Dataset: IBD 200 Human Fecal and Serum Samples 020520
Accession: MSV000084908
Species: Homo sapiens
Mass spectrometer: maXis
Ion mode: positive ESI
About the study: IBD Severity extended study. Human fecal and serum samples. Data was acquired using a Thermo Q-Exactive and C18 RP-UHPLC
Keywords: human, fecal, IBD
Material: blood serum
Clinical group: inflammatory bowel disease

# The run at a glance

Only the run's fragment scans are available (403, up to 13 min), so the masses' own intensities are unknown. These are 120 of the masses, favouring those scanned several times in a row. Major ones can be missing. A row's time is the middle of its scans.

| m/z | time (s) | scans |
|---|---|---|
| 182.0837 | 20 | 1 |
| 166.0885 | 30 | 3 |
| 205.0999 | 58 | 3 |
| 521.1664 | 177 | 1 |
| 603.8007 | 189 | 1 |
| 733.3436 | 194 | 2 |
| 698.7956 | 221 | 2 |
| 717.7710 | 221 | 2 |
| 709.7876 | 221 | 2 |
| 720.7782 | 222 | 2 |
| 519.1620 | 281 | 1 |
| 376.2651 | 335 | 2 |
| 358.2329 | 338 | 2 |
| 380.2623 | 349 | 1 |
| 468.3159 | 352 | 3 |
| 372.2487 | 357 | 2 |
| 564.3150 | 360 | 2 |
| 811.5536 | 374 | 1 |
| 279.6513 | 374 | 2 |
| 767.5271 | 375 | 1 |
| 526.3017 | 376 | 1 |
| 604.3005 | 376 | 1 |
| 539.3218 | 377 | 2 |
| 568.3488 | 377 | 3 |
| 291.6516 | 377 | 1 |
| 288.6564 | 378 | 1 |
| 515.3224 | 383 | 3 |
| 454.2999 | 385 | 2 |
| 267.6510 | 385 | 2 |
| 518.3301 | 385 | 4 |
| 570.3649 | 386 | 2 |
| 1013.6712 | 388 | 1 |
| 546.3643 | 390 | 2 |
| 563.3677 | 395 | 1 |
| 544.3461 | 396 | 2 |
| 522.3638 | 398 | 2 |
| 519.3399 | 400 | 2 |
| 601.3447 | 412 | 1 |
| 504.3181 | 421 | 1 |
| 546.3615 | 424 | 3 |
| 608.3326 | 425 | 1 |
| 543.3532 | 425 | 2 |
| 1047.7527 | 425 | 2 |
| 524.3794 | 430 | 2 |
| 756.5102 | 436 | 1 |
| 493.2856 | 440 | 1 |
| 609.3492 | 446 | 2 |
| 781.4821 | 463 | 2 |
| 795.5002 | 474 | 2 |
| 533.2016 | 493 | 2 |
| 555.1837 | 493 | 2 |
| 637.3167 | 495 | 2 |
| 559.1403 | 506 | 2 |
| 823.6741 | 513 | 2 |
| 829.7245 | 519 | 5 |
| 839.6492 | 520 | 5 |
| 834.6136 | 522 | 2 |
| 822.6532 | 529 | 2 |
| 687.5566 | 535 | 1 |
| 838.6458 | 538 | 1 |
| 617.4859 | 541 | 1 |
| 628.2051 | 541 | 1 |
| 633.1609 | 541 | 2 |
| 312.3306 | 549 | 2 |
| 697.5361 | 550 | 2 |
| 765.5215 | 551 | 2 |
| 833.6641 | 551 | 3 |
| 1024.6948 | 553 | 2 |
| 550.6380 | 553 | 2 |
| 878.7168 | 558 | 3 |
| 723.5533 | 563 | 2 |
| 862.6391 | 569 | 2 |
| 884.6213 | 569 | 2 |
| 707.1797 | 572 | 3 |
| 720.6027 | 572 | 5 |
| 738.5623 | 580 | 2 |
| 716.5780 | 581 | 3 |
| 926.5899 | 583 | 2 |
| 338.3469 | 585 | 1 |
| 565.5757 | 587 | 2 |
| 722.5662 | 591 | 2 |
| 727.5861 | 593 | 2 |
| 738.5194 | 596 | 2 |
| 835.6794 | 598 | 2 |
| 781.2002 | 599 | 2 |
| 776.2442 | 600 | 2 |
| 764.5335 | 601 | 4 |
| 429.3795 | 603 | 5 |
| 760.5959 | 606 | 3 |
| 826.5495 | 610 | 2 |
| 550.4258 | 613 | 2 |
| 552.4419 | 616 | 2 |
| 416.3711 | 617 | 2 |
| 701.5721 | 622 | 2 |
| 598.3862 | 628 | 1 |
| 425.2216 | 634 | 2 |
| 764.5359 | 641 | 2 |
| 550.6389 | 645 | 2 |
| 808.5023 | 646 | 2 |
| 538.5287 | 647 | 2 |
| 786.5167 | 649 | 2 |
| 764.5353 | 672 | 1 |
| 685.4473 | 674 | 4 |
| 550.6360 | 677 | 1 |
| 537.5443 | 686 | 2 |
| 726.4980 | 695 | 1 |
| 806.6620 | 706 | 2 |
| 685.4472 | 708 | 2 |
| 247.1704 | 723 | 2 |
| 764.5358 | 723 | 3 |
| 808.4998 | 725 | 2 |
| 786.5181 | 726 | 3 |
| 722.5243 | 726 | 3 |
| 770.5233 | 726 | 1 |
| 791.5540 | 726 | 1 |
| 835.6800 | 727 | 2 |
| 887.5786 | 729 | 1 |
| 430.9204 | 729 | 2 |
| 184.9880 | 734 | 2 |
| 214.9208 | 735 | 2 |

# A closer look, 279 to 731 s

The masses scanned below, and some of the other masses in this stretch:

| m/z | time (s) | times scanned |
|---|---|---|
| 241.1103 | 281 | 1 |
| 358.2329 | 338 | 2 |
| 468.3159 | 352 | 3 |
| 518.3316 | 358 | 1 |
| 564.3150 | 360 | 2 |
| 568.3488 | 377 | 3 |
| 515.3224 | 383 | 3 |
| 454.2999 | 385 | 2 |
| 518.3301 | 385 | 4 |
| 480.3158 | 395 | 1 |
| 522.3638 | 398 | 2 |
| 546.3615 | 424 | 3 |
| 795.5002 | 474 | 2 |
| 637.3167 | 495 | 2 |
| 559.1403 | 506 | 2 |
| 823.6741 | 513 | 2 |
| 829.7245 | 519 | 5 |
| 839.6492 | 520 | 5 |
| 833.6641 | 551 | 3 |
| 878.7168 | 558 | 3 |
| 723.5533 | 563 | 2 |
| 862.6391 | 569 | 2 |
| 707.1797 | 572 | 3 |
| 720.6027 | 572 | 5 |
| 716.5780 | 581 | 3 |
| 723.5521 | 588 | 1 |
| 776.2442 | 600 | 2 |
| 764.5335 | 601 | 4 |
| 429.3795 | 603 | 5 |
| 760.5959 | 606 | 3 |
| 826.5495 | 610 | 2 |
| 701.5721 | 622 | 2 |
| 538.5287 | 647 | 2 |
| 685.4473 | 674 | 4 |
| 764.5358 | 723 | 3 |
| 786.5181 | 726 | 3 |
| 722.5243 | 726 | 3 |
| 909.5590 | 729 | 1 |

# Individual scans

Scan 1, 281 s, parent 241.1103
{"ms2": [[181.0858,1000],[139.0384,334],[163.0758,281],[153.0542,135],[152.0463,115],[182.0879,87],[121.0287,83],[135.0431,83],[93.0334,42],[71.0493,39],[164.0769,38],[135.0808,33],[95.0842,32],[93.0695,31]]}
[M+H]+ of C12H16O5; best candidate, uncertain: CMPF, CCCc1oc(CCC(=O)O)c(C(=O)O)c1C. Confidence 0.67. Class: Fatty Acyls.
Structure candidates for C12H16O5 [M+H]+, most likely first:
  CMPF, CCCc1oc(CCC(=O)O)c(C(=O)O)c1C (67%)
  3-methyl-5-carboxypropyl-2-furanpropanoic acid, Cc1cc(CCCC(=O)O)oc1CCC(=O)O (4%)
  not listed (29%)

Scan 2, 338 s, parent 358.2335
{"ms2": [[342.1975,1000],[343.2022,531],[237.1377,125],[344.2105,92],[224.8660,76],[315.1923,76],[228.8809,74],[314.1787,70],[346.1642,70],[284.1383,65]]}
Tentative composition C24H28N3+. Confidence 0.77.
Structure candidates for C24H28N3 [M]+, most likely first:
  CNc1ccc(C(=C2C=CC(=[N+](C)C)C=C2)c2ccc(N(C)C)cc2)cc1 (14%)
  not listed (86%)

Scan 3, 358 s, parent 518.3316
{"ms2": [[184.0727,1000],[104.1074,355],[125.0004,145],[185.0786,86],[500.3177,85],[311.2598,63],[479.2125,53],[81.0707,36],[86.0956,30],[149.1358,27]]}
Ion C26H49NO7P+, likely [M+H]+ of C26H48NO7P; structure open. Confidence 0.89. Class: Glycerophospholipids.

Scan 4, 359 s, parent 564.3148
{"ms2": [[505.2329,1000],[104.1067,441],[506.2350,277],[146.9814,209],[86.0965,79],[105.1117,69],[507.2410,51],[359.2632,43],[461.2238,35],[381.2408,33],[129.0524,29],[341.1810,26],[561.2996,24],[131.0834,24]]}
Probably LPC 20:5, C28H48NO7P, as [M+Na]+. Confidence 0.72.

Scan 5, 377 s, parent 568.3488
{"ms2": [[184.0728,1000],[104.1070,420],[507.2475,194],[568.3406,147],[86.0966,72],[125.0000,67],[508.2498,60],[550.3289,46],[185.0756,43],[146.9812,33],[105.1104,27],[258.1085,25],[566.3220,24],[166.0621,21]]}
Probably LPC 22:6, C30H50NO7P, as [M+H]+. Confidence 0.86.

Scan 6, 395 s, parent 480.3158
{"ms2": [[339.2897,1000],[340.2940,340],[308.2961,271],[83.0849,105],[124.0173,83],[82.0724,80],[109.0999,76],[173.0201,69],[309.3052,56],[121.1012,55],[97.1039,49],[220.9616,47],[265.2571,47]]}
Tentatively the lipid LPE 18:1 (C23H46NO7P, [M+H]+). Confidence 0.60.

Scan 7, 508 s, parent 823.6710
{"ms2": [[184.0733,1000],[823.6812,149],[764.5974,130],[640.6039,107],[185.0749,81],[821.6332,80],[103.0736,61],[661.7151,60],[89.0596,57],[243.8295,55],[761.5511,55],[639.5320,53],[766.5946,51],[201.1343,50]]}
Tentative composition C46H93N2NaO6P+. Confidence 0.89.

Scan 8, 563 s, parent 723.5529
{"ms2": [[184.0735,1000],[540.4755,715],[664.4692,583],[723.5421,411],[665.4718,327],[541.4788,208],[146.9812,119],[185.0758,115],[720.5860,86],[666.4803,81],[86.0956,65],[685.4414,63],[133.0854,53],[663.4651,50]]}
Tentative composition C39H77N2NaO6P+. Confidence 0.79.

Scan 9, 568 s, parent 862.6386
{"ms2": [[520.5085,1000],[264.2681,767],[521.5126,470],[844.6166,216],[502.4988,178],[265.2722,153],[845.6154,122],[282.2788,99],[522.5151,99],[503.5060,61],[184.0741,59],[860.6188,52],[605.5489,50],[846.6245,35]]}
Tentatively the lipid Hex2Cer 34:1;O2 (C46H87NO13, [M+H]+). Confidence 0.62.

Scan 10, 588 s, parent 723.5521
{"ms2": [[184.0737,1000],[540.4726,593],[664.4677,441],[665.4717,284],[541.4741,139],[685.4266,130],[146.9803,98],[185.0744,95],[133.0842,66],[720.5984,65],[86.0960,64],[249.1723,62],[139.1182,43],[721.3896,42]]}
Tentative composition C39H77N2NaO6P+. Confidence 0.79.

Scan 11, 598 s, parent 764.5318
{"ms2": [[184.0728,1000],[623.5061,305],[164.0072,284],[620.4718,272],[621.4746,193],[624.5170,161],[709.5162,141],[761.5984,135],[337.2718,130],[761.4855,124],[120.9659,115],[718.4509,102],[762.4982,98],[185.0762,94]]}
Tentative composition C43H75NO8P+. This scan alone may not settle the call. Confidence 0.80.

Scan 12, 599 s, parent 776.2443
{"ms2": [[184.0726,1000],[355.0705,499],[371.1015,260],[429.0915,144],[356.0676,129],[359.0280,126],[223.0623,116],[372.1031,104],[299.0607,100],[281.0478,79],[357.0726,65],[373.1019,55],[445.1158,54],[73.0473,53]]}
Likely siloxane background ion. This scan alone may not settle the call. Confidence 0.93.

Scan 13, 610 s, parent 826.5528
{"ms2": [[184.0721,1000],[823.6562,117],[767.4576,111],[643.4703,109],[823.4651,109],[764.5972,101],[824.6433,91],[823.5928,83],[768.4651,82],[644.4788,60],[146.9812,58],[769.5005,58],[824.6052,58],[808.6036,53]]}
Tentative composition C45H81NO10P+. Confidence 0.67.

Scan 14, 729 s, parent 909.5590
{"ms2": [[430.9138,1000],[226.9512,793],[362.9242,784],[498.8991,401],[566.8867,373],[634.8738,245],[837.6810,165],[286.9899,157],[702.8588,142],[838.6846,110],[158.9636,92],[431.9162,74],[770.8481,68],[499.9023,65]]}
The ion is C47H83NaO13P+. Some main peaks are unassigned, so the spectrum may be mixed.

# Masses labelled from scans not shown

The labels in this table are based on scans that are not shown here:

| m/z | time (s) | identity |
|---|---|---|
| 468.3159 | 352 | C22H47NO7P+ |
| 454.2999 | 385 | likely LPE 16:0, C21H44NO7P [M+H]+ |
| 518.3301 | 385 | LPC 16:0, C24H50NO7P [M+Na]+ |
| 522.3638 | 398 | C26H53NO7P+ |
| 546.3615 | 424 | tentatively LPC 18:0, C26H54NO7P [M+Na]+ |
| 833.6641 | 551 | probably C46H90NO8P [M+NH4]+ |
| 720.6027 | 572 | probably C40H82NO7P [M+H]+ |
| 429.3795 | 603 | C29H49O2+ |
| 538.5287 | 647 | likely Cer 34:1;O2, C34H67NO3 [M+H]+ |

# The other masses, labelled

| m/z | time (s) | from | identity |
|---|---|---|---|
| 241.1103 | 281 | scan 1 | tentatively CMPF, C12H16O5 [M+H]+ |
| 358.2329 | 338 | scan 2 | tentatively C24H28N3+ |
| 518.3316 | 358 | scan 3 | probably C26H48NO7P [M+H]+ |
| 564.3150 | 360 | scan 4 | likely LPC 20:5, C28H48NO7P [M+Na]+ |
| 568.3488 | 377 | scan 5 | likely LPC 22:6, C30H50NO7P [M+H]+ |
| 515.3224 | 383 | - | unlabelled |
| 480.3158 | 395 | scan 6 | tentatively LPE 18:1, C23H46NO7P [M+H]+ |
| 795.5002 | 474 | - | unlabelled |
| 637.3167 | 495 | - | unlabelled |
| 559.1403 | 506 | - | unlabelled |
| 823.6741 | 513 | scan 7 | tentatively C46H93N2NaO6P+ |
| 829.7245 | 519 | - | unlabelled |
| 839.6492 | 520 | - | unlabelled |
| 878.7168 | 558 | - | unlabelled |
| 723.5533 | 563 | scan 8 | tentatively C39H77N2NaO6P+ |
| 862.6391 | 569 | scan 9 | tentatively Hex2Cer 34:1;O2, C46H87NO13 [M+H]+ |
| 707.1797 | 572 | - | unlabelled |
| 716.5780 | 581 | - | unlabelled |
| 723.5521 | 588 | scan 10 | tentatively C39H77N2NaO6P+ |
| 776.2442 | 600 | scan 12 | probably a siloxane background ion |
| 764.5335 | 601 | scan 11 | tentatively C43H75NO8P+ |
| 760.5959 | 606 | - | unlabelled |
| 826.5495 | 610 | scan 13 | tentatively C45H81NO10P+ |
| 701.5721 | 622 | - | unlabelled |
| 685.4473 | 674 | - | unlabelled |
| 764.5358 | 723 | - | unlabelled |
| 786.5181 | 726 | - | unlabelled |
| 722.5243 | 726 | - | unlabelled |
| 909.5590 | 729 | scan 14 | probably C47H83NaO13P+ (the spectrum may be mixed) |